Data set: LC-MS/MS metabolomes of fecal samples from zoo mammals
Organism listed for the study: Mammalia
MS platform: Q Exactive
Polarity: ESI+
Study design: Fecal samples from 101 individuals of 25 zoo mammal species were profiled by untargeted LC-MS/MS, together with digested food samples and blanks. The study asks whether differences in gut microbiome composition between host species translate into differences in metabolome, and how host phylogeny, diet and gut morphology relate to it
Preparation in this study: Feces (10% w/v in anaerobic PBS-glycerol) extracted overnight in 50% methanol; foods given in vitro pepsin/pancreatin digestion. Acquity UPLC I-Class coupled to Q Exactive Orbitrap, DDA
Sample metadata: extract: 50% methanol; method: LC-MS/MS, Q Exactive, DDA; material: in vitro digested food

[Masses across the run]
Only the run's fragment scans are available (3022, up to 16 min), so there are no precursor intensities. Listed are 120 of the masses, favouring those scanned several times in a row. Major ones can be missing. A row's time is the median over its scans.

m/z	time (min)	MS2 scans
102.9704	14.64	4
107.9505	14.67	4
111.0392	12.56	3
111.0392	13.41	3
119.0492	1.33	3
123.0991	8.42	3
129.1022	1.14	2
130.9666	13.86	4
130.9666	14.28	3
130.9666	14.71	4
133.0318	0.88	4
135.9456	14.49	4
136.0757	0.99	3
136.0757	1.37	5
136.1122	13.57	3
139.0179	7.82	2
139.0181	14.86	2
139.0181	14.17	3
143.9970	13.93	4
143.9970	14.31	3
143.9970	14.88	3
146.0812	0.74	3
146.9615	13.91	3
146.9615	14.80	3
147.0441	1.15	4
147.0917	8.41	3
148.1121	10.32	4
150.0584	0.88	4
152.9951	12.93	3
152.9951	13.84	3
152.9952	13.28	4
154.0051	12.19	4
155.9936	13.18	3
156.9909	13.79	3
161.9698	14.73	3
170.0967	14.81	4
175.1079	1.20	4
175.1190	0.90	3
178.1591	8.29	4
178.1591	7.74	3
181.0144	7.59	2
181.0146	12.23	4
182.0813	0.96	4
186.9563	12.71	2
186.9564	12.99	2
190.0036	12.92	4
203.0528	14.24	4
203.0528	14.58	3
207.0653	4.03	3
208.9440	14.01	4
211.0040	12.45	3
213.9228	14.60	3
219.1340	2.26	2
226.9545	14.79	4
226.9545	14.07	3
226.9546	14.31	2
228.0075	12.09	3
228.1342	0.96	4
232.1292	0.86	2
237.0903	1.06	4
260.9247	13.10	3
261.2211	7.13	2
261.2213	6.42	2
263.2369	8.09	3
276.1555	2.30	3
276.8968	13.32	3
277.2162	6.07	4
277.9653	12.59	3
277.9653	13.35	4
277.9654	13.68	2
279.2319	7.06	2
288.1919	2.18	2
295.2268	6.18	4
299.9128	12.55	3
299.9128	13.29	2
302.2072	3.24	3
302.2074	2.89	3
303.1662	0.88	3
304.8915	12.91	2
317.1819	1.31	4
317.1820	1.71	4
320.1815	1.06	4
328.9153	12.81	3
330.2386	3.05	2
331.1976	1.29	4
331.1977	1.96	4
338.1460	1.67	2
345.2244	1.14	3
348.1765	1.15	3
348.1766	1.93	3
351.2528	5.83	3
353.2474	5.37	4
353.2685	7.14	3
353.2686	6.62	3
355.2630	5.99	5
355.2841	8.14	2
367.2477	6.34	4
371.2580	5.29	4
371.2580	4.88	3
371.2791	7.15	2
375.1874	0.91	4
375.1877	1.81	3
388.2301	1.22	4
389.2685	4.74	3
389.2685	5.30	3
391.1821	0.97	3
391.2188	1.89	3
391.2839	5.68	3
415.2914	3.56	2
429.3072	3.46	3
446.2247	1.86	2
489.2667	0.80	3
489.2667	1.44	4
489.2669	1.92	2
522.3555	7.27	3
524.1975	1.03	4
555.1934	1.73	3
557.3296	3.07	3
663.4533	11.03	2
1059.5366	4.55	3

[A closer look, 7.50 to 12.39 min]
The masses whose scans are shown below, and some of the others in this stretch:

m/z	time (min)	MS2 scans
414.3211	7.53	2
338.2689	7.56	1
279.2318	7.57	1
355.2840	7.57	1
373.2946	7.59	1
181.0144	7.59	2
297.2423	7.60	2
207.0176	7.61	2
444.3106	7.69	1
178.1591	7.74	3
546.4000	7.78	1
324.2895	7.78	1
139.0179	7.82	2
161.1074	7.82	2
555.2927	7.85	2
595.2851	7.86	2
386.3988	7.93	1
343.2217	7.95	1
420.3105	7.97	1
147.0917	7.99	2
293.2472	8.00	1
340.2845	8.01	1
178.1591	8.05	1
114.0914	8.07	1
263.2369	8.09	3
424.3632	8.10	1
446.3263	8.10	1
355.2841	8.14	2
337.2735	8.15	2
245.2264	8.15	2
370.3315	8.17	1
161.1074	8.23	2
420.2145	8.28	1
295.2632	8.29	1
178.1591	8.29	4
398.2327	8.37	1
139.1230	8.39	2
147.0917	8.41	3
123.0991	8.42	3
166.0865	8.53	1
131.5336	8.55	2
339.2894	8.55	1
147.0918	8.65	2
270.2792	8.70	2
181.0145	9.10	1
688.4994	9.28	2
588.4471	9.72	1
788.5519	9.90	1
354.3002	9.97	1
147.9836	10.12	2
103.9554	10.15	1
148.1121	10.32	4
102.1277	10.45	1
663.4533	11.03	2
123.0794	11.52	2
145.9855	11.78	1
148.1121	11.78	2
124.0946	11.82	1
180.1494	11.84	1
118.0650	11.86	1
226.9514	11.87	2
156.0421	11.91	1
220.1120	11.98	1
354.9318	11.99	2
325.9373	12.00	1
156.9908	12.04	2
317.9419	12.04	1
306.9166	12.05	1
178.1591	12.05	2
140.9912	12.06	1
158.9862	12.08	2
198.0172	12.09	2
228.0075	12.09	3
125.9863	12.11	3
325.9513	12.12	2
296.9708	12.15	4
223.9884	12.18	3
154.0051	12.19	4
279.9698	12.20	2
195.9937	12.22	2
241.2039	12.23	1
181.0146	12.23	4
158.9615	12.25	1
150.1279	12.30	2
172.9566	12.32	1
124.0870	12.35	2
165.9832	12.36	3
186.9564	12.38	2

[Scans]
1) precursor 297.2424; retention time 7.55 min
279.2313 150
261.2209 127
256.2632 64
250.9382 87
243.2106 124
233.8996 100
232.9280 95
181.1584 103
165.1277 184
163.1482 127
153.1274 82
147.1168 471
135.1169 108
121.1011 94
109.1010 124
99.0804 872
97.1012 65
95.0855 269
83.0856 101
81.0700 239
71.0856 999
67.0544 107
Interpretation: A weak lead: FA 18:2;O, C18H32O3, [M+H]+.
Peaks:
m/z 279.2313 C18H31O2+ loss of H2O
m/z 261.2209 C18H29O+ loss of 2 H2O
m/z 243.2106 C18H27+ loss of 3 H2O
m/z 181.1584 C12H21O+ loss of C6H12O2
m/z 165.1277 C11H17O+ loss of C7H16O2
m/z 163.1482 C12H19+ loss of C6H14O3
m/z 153.1274 C10H17O+ loss of C8H16O2
m/z 147.1168 C11H15+
m/z 135.1169 C10H15+ loss of C8H18O3
m/z 121.1011 C9H13+ loss of C9H20O3
m/z 109.1010 C8H13+ loss of C10H20O3
m/z 99.0804 C6H11O+ loss of C12H22O2
m/z 97.1012 C7H13+
m/z 95.0855 C7H11+
m/z 83.0856 C6H11+
m/z 81.0700 C6H9+
m/z 71.0856 C5H11+
m/z 67.0544 C5H7+

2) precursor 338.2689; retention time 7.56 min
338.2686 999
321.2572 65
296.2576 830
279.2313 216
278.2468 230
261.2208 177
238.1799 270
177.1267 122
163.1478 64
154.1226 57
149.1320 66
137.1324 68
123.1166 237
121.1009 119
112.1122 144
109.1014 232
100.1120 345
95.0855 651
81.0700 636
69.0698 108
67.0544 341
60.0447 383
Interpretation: The ion is C20H36NO3+.
Peaks:
m/z 338.2686 C20H36NO3+ precursor
m/z 296.2576 C18H34NO2+ loss of C2H2O
m/z 279.2313 C18H31O2+ loss of C2H5NO
m/z 261.2208 C18H29O+ loss of C2H7NO2
m/z 238.1799 C14H24NO2+ loss of C6H12O
m/z 177.1267 C12H17O+ loss of C8H19NO2
m/z 163.1478 C12H19+ loss of C8H17NO3
m/z 154.1226 C9H16NO+ loss of C11H20O2
m/z 149.1320 C11H17+ loss of C9H19NO3
m/z 137.1324 C10H17+
m/z 123.1166 C9H15+
m/z 121.1009 C9H13+
m/z 112.1122 C7H14N+
m/z 109.1014 C8H13+
m/z 100.1120 C6H14N+
m/z 95.0855 C7H11+
m/z 81.0700 C6H9+
m/z 69.0698 C5H9+
m/z 67.0544 C5H7+
m/z 60.0447 C2H6NO+

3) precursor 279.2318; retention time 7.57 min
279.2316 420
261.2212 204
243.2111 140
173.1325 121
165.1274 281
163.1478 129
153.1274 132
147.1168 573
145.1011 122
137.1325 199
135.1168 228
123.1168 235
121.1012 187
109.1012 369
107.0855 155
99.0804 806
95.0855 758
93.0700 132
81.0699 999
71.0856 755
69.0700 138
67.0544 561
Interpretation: Appears at about the same time as scan 1, and together they fit one molecule, C18H32O3, as [M+H]+ there and [M+H-H2O]+ here. The ion is then C18H31O2+.
Peaks:
m/z 279.2316 C18H31O2+ precursor
m/z 261.2212 C18H29O+ loss of H2O
m/z 243.2111 C18H27+ loss of 2 H2O
m/z 165.1274 C11H17O+ loss of C7H14O
m/z 163.1478 C12H19+ loss of C6H12O2
m/z 153.1274 C10H17O+ loss of C8H14O
m/z 147.1168 C11H15+ loss of C7H16O2
m/z 145.1011 C11H13+
m/z 137.1325 C10H17+ loss of C8H14O2
m/z 135.1168 C10H15+ loss of C8H16O2
m/z 123.1168 C9H15+ loss of C9H16O2
m/z 121.1012 C9H13+ loss of C9H18O2
m/z 109.1012 C8H13+ loss of C10H18O2
m/z 107.0855 C8H11+ loss of C10H20O2
m/z 99.0804 C6H11O+ loss of C12H20O
m/z 95.0855 C7H11+ loss of C11H20O2
m/z 93.0700 C7H9+ loss of C11H22O2
m/z 81.0699 C6H9+ loss of C12H22O2
m/z 71.0856 C5H11+
m/z 69.0700 C5H9+
m/z 67.0544 C5H7+

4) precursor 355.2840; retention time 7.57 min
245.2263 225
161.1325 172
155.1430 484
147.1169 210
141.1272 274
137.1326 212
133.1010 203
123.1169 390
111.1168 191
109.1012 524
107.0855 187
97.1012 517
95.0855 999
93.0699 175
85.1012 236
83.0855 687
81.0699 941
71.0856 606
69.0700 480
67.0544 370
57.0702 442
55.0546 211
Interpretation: The ion is C21H39O4+.
Peaks:
m/z 245.2263 C18H29+
m/z 161.1325 C12H17+
m/z 155.1430 C10H19O+
m/z 147.1169 C11H15+
m/z 141.1272 C9H17O+
m/z 137.1326 C10H17+
m/z 133.1010 C10H13+
m/z 123.1169 C9H15+
m/z 111.1168 C8H15+
m/z 109.1012 C8H13+
m/z 107.0855 C8H11+
m/z 97.1012 C7H13+
m/z 95.0855 C7H11+
m/z 93.0699 C7H9+
m/z 85.1012 C6H13+
m/z 83.0855 C6H11+
m/z 81.0699 C6H9+
m/z 71.0856 C5H11+
m/z 69.0700 C5H9+
m/z 67.0544 C5H7+
m/z 57.0702 C4H9+
m/z 55.0546 C4H7+

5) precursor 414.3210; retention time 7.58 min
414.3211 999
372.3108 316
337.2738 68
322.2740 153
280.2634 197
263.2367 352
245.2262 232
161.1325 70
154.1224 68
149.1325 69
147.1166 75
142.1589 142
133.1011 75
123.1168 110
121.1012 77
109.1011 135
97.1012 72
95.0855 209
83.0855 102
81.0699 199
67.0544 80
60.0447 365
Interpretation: The ion is C23H44NO5+.
Peaks:
m/z 414.3211 C23H44NO5+ precursor
m/z 372.3108 C21H42NO4+ loss of C2H2O
m/z 337.2738 C21H37O3+ loss of C2H7NO2
m/z 322.2740 C20H36NO2+ loss of C3H8O3
m/z 280.2634 C18H34NO+ loss of C5H10O4
m/z 263.2367 C18H31O+ loss of C5H13NO4
m/z 161.1325 C12H17+
m/z 154.1224 C9H16NO+
m/z 149.1325 C11H17+
m/z 147.1166 C11H15+
m/z 142.1589 C9H20N+
m/z 133.1011 C10H13+
m/z 123.1168 C9H15+
m/z 121.1012 C9H13+
m/z 109.1011 C8H13+
m/z 97.1012 C7H13+
m/z 95.0855 C7H11+
m/z 83.0855 C6H11+
m/z 81.0699 C6H9+
m/z 67.0544 C5H7+
m/z 60.0447 C2H6NO+

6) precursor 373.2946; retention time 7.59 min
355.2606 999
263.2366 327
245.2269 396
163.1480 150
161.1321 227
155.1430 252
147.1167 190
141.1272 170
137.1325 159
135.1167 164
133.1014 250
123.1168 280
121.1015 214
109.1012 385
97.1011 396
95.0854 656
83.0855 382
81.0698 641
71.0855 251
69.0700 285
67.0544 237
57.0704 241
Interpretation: The ion is C21H41O5+. Class: Glycerolipids.
Peaks:
m/z 263.2366 C18H31O+
m/z 245.2269 C18H29+
m/z 163.1480 C12H19+
m/z 161.1321 C12H17+
m/z 155.1430 C10H19O+
m/z 147.1167 C11H15+
m/z 141.1272 C9H17O+
m/z 137.1325 C10H17+
m/z 135.1167 C10H15+
m/z 133.1014 C10H13+
m/z 123.1168 C9H15+
m/z 121.1015 C9H13+
m/z 109.1012 C8H13+
m/z 97.1011 C7H13+
m/z 95.0854 C7H11+
m/z 83.0855 C6H11+
m/z 81.0698 C6H9+
m/z 71.0855 C5H11+
m/z 69.0700 C5H9+
m/z 67.0544 C5H7+
m/z 57.0704 C4H9+

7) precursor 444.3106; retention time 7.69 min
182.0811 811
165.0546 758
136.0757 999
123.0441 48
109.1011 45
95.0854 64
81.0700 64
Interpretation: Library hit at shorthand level: FA 18:2 amide of tyrosine | C27H41NO4 | [M+H]+.
Peaks:
m/z 182.0811 C9H12NO3+
m/z 165.0546 C9H9O3+
m/z 136.0757 C8H10NO+
m/z 123.0441 C7H7O2+
m/z 109.1011 C8H13+
m/z 95.0854 C7H11+
m/z 81.0700 C6H9+

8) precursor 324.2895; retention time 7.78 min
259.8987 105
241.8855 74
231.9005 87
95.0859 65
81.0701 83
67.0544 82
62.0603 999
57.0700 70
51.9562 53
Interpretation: [M+H]+ of NAE 18:2, C20H37NO2 (rule-based lipid annotation).
Peaks:
m/z 95.0859 C7H11+
m/z 81.0701 C6H9+
m/z 67.0544 C5H7+
m/z 62.0603 C2H8NO+
m/z 57.0700 C4H9+

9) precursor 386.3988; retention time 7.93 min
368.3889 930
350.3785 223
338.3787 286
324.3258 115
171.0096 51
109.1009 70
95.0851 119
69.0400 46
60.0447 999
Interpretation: Likely formula C24H51NO2 ([M+H]+, ion C24H52NO2+).
Peaks:
m/z 368.3889 C24H50NO+ loss of H2O
m/z 350.3785 C24H48N+ loss of 2 H2O
m/z 338.3787 C23H48N+ loss of CH4O2
m/z 324.3258 C21H42NO+
m/z 109.1009 C8H13+
m/z 95.0851 C7H11+
m/z 60.0447 C2H6NO+

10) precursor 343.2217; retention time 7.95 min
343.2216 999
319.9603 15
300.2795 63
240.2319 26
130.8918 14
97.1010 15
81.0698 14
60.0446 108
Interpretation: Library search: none. No confident formula. Fragments with one fitting formula: 97.1010 C7H13+, 81.0698 C6H9+, 60.0446 C2H6NO+.

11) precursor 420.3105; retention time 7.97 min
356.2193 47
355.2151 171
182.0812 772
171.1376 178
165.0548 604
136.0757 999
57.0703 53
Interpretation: C25H41NO4, [M+H]+: Tyr-C16:0 or an isomer (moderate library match). C(CCCCCCC)CCCCCCCC(=O)NC(Cc1ccc(O)cc1)C(=O)O Branching and double-bond position are not determined by this spectrum.
Peaks:
m/z 182.0812 C9H12NO3+
m/z 165.0548 C9H9O3+
m/z 136.0757 C8H10NO+
m/z 57.0703 C4H9+

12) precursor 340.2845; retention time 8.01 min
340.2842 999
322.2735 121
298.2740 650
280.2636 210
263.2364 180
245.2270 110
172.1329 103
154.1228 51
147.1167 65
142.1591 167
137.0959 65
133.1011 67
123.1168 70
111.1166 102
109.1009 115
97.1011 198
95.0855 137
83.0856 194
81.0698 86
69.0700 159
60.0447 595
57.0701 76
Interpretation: The ion is C20H38NO3+.
Peaks:
m/z 340.2842 C20H38NO3+ precursor
m/z 322.2735 C20H36NO2+ loss of H2O
m/z 298.2740 C18H36NO2+ loss of C2H2O
m/z 280.2636 C18H34NO+ loss of C2H4O2
m/z 263.2364 C18H31O+ loss of C2H7NO2
m/z 245.2270 C18H29+
m/z 172.1329 C9H18NO2+ loss of C11H20O
m/z 154.1228 C9H16NO+ loss of C11H22O2
m/z 147.1167 C11H15+
m/z 142.1591 C9H20N+ loss of C11H18O3
m/z 137.0959 C9H13O+
m/z 133.1011 C10H13+
m/z 123.1168 C9H15+
m/z 111.1166 C8H15+
m/z 109.1009 C8H13+
m/z 97.1011 C7H13+
m/z 95.0855 C7H11+
m/z 83.0856 C6H11+
m/z 81.0698 C6H9+
m/z 69.0700 C5H9+
m/z 60.0447 C2H6NO+
m/z 57.0701 C4H9+

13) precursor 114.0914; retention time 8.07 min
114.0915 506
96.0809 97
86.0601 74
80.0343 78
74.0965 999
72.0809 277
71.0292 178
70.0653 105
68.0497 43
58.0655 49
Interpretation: The ion is C6H12NO+.
Peaks:
m/z 114.0915 C6H12NO+ precursor
m/z 96.0809 C6H10N+ loss of H2O
m/z 86.0601 C4H8NO+ loss of C2H4
m/z 72.0809 C4H10N+ loss of C2H2O
m/z 70.0653 C4H8N+ loss of C2H4O
m/z 68.0497 C4H6N+ loss of C2H6O
m/z 58.0655 C3H8N+ loss of C3H4O

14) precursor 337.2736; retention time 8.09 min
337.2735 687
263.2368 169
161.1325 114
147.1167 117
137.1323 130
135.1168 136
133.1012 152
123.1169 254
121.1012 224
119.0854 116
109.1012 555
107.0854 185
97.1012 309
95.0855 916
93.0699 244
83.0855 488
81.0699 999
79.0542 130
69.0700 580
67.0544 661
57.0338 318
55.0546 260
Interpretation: The ion is C21H37O3+.
Peaks:
m/z 337.2735 C21H37O3+ precursor
m/z 263.2368 C18H31O+ loss of C3H6O2
m/z 161.1325 C12H17+ loss of C9H20O3
m/z 147.1167 C11H15+ loss of C10H22O3
m/z 137.1323 C10H17+
m/z 135.1168 C10H15+
m/z 133.1012 C10H13+
m/z 123.1169 C9H15+
m/z 121.1012 C9H13+
m/z 119.0854 C9H11+
m/z 109.1012 C8H13+
m/z 107.0854 C8H11+
m/z 97.1012 C7H13+
m/z 95.0855 C7H11+
m/z 93.0699 C7H9+
m/z 83.0855 C6H11+
m/z 81.0699 C6H9+
m/z 79.0542 C6H7+
m/z 69.0700 C5H9+
m/z 67.0544 C5H7+
m/z 57.0338 C3H5O+
m/z 55.0546 C4H7+

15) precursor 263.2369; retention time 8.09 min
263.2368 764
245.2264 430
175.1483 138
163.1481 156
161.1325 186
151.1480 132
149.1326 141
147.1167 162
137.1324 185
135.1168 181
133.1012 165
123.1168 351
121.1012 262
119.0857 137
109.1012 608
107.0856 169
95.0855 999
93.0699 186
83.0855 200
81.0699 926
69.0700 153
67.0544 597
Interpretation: The ion is C18H31O+.
Peaks:
m/z 263.2368 C18H31O+ precursor
m/z 245.2264 C18H29+ loss of H2O
m/z 175.1483 C13H19+ loss of C5H12O
m/z 163.1481 C12H19+ loss of C6H12O
m/z 161.1325 C12H17+ loss of C6H14O
m/z 151.1480 C11H19+ loss of C7H12O
m/z 149.1326 C11H17+ loss of C7H14O
m/z 147.1167 C11H15+ loss of C7H16O
m/z 137.1324 C10H17+ loss of C8H14O
m/z 135.1168 C10H15+ loss of C8H16O
m/z 133.1012 C10H13+ loss of C8H18O
m/z 123.1168 C9H15+ loss of C9H16O
m/z 121.1012 C9H13+ loss of C9H18O
m/z 119.0857 C9H11+ loss of C9H20O
m/z 109.1012 C8H13+ loss of C10H18O
m/z 107.0856 C8H11+ loss of C10H20O
m/z 95.0855 C7H11+ loss of C11H20O
m/z 93.0699 C7H9+ loss of C11H22O
m/z 83.0855 C6H11+ loss of C12H20O
m/z 81.0699 C6H9+ loss of C12H22O
m/z 69.0700 C5H9+ loss of C13H22O
m/z 67.0544 C5H7+ loss of C13H24O

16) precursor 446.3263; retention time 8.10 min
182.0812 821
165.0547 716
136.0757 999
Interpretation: The ion is C27H44NO4+. Class: Carboxylic acids and derivatives.
Peaks:
m/z 182.0812 C9H12NO3+
m/z 165.0547 C9H9O3+
m/z 136.0757 C8H10NO+

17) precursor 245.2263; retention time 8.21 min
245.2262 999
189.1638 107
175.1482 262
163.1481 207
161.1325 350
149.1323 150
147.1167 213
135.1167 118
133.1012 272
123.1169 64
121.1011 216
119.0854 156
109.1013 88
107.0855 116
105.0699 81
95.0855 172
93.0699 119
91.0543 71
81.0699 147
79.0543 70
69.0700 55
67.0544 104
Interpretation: The ion is C18H29+.
Peaks:
m/z 245.2262 C18H29+ precursor
m/z 189.1638 C14H21+ loss of C4H8
m/z 175.1482 C13H19+ loss of C5H10
m/z 163.1481 C12H19+ loss of C6H10
m/z 161.1325 C12H17+ loss of C6H12
m/z 149.1323 C11H17+ loss of C7H12
m/z 147.1167 C11H15+ loss of C7H14
m/z 135.1167 C10H15+ loss of C8H14
m/z 133.1012 C10H13+ loss of C8H16
m/z 123.1169 C9H15+ loss of C9H14
m/z 121.1011 C9H13+ loss of C9H16
m/z 119.0854 C9H11+ loss of C9H18
m/z 109.1013 C8H13+ loss of C10H16
m/z 107.0855 C8H11+ loss of C10H18
m/z 105.0699 C8H9+ loss of C10H20
m/z 95.0855 C7H11+ loss of C11H18
m/z 93.0699 C7H9+ loss of C11H20
m/z 91.0543 C7H7+ loss of C11H22
m/z 81.0699 C6H9+ loss of C12H20
m/z 79.0543 C6H7+ loss of C12H22
m/z 69.0700 C5H9+ loss of C13H20
m/z 67.0544 C5H7+ loss of C13H22

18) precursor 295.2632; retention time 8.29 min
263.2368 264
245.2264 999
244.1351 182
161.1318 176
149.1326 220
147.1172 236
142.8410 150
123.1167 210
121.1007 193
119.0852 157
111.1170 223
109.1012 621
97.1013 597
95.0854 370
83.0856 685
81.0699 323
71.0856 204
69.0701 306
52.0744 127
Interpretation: The ion is C19H35O2+.
Peaks:
m/z 263.2368 C18H31O+ loss of CH4O
m/z 245.2264 C18H29+
m/z 161.1318 C12H17+
m/z 149.1326 C11H17+ loss of C8H18O2
m/z 147.1172 C11H15+
m/z 123.1167 C9H15+ loss of C10H20O2
m/z 121.1007 C9H13+ loss of C10H22O2
m/z 119.0852 C9H11+
m/z 111.1170 C8H15+ loss of C11H20O2
m/z 109.1012 C8H13+ loss of C11H22O2
m/z 97.1013 C7H13+ loss of C12H22O2
m/z 95.0854 C7H11+
m/z 83.0856 C6H11+
m/z 81.0699 C6H9+
m/z 71.0856 C5H11+
m/z 69.0701 C5H9+

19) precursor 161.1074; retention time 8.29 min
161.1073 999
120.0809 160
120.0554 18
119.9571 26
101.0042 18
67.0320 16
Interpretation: The ion is C10H13N2+.
Peaks:
m/z 161.1073 C10H13N2+ precursor
m/z 120.0809 C8H10N+ loss of C2H3N

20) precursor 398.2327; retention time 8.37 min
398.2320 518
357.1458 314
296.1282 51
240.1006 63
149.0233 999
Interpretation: The ion is C24H32NO4+.
Peaks:
m/z 398.2320 C24H32NO4+ precursor
m/z 296.1282 C18H18NO3+ loss of C6H14O
m/z 149.0233 C8H5O3+

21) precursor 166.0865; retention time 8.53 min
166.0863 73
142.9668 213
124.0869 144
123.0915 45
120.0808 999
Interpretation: Likely Phenylalanine, NC(Cc1ccccc1)C(=O)O (C9H11NO2, [M+H]+). Class: Carboxylic acids and derivatives.
Peaks:
m/z 166.0863 C9H12NO2+ precursor
m/z 120.0808 C8H10N+ phenylalanine immonium
Ranked candidates for C9H11NO2 [M+H]+:
Phenylalanine, NC(Cc1ccccc1)C(=O)O (0.88)
none of these (0.12)

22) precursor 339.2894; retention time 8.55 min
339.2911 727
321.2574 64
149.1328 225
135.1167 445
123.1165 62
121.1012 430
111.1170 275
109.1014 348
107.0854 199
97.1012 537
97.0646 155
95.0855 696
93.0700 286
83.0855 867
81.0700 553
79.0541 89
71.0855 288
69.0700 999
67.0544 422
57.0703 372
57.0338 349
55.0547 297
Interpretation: Likely formula C21H40O4 ([M+H-H2O]+, ion C21H39O3+).
Peaks:
m/z 339.2911 C21H39O3+ precursor
m/z 149.1328 C11H17+ loss of C10H22O3
m/z 135.1167 C10H15+
m/z 123.1165 C9H15+
m/z 121.1012 C9H13+
m/z 111.1170 C8H15+
m/z 109.1014 C8H13+
m/z 107.0854 C8H11+
m/z 97.1012 C7H13+
m/z 97.0646 C6H9O+
m/z 95.0855 C7H11+
m/z 93.0700 C7H9+
m/z 83.0855 C6H11+
m/z 81.0700 C6H9+
m/z 79.0541 C6H7+
m/z 71.0855 C5H11+
m/z 69.0700 C5H9+
m/z 67.0544 C5H7+
m/z 57.0703 C4H9+
m/z 57.0338 C3H5O+
m/z 55.0547 C4H7+

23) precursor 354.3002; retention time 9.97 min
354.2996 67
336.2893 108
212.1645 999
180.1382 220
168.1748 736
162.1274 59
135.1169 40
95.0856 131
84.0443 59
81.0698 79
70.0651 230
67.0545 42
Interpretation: The ion is C21H40NO3+.
Peaks:
m/z 354.2996 C21H40NO3+ precursor
m/z 336.2893 C21H38NO2+ loss of H2O
m/z 212.1645 C12H22NO2+ loss of C9H18O
m/z 180.1382 C11H18NO+ loss of C10H22O2
m/z 168.1748 C11H22N+ loss of C10H18O3
m/z 162.1274 C11H16N+
m/z 135.1169 C10H15+
m/z 95.0856 C7H11+
m/z 84.0443 C4H6NO+
m/z 81.0698 C6H9+
m/z 70.0651 C4H8N+
m/z 67.0545 C5H7+

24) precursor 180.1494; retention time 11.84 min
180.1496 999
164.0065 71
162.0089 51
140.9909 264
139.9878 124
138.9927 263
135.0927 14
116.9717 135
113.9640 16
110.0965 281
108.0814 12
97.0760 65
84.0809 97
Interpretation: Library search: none. No confident formula. Fragments with one fitting formula: 110.0965 C7H12N+, 97.0760 C5H9N2+, 84.0809 C5H10N+. Commonly read as 84.0809 (lysine or pipecolate immonium), though other structures fit.

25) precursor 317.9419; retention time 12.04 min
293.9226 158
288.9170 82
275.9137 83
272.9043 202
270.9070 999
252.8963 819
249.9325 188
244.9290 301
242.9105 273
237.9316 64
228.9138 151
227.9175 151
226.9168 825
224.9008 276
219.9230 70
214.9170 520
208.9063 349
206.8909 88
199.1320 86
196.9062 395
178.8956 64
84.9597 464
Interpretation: Likely inorganic or metal-containing ion.

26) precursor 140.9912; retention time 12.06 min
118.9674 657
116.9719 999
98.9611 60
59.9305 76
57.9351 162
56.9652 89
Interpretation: Likely inorganic or metal-containing ion.

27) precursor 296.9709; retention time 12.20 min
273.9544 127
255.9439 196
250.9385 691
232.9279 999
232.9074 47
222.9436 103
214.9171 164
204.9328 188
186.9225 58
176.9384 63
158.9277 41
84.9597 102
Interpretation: Likely inorganic or metal-containing ion.

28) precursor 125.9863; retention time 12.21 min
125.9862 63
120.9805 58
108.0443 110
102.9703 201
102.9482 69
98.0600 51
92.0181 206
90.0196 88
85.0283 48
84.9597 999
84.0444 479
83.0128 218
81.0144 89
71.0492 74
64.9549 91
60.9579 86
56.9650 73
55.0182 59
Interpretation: Likely inorganic or metal-containing ion.

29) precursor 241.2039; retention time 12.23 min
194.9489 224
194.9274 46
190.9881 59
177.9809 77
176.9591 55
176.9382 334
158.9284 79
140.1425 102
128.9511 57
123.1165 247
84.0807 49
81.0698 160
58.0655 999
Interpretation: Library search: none. No confident formula. Fragments with one fitting formula: 58.0655 C3H8N+.

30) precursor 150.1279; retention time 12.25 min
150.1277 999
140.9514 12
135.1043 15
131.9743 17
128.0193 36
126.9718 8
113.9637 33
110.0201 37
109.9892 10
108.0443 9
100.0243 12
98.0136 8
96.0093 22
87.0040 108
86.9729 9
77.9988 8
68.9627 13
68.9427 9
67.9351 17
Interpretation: Tentative composition C10H16N+. The call may need more than this one scan.

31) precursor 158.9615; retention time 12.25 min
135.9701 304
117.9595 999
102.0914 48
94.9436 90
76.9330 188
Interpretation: Likely salt cluster ion.

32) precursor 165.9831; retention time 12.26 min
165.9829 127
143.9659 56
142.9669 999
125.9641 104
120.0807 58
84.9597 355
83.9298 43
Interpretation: Likely inorganic or metal-containing ion.

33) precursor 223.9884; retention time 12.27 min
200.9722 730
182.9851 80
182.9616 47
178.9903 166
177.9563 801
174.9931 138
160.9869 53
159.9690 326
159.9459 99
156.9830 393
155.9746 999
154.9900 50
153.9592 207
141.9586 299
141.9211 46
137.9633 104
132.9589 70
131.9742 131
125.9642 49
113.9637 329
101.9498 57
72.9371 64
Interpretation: Likely inorganic or metal-containing ion.

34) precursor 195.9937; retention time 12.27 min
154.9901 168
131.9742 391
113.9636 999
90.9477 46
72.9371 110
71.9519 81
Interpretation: Likely inorganic or metal-containing ion.

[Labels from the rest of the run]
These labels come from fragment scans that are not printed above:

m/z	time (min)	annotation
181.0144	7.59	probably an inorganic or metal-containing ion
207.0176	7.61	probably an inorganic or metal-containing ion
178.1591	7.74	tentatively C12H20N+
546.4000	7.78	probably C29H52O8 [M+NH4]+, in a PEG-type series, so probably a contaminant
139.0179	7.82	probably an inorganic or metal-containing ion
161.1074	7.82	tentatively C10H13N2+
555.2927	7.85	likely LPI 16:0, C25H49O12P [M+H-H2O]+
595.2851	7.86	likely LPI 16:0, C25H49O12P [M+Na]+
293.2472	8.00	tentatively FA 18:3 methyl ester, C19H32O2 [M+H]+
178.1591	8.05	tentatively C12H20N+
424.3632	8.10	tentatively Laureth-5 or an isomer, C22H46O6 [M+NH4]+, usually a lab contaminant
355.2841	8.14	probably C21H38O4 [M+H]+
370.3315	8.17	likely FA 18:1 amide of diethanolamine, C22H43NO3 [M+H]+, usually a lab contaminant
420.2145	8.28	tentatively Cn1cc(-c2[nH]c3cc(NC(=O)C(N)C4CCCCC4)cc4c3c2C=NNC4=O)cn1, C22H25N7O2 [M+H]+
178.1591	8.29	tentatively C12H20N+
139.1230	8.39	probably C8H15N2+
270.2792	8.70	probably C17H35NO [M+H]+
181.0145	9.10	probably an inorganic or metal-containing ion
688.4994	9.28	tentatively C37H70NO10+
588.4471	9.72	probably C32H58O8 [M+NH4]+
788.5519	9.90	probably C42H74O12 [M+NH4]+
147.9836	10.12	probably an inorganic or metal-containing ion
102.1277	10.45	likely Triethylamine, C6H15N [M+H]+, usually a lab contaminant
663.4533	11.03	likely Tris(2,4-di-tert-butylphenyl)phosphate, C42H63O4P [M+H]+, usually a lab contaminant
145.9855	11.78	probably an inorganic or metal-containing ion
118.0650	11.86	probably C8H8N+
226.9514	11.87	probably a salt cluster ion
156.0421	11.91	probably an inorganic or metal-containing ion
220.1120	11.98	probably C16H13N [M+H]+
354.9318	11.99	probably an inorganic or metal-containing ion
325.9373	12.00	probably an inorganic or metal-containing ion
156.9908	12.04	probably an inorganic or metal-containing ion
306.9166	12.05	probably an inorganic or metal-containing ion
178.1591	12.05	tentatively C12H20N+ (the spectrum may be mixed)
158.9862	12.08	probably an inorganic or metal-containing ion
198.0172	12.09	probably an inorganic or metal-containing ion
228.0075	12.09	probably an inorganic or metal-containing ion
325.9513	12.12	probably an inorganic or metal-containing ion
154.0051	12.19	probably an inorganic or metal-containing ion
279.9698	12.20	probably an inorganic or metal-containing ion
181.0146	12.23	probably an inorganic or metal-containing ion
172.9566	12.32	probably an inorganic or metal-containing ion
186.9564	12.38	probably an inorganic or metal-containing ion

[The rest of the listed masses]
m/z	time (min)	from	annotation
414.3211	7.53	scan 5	C23H44NO5+, in a PEG-type series, so probably a contaminant
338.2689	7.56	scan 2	C20H36NO3+
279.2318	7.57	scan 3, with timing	probably [M+H-H2O]+ of the molecule that gives 297.2423 (tentatively FA 18:2;O)
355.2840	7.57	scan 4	C21H39O4+
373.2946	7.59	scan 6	C21H41O5+
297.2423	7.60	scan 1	tentatively FA 18:2;O, C18H32O3 [M+H]+
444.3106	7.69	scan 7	putatively FA 18:2 amide of tyrosine, C27H41NO4 [M+H]+
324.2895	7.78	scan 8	NAE 18:2, C20H37NO2 [M+H]+
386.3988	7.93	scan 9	probably C24H51NO2 [M+H]+
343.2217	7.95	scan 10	unlabelled
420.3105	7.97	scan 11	tentatively Tyr-C16:0 or an isomer, C25H41NO4 [M+H]+
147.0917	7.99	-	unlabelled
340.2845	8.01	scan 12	C20H38NO3+
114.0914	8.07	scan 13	C6H12NO+
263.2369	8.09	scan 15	C18H31O+
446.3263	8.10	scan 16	C27H44NO4+
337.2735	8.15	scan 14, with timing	probably [M+H-H2O]+ of the molecule that gives 355.2841 (C21H38O4)
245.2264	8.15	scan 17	C18H29+
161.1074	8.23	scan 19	C10H13N2+
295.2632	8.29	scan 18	C19H35O2+
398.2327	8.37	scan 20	C24H32NO4+
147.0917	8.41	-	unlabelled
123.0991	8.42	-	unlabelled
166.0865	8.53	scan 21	likely Phenylalanine, C9H11NO2 [M+H]+
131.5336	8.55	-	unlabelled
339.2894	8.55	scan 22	probably C21H40O4 [M+H-H2O]+
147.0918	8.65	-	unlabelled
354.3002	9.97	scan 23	C21H40NO3+
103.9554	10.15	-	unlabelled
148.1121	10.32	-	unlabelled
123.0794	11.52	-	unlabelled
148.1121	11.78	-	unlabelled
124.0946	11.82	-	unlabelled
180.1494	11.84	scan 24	unlabelled
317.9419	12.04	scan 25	probably an inorganic or metal-containing ion
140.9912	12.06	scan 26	probably an inorganic or metal-containing ion
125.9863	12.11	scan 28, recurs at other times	probably an inorganic or metal-containing ion (perhaps background, or a peak's tail)
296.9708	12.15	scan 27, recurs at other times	probably an inorganic or metal-containing ion (perhaps background, or a peak's tail)
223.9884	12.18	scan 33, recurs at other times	probably an inorganic or metal-containing ion (perhaps background, or a peak's tail)
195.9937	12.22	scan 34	probably an inorganic or metal-containing ion
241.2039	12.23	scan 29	unlabelled
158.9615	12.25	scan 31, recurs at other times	probably a salt cluster ion (perhaps background, or a peak's tail)
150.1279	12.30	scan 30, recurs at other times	tentatively C10H16N+ (perhaps background, or a peak's tail)
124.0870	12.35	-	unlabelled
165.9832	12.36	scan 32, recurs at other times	probably an inorganic or metal-containing ion (perhaps background, or a peak's tail)

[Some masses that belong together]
- At 7.60 min, 2 masses probably come from one molecule, tentatively FA 18:2;O (C18H32O3): 297.2423 [M+H]+ and 279.2318 [M+H-H2O]+.
- At 8.14 min, 2 masses probably come from one molecule, C21H38O4: 355.2841 [M+H]+ and 337.2735 [M+H-H2O]+.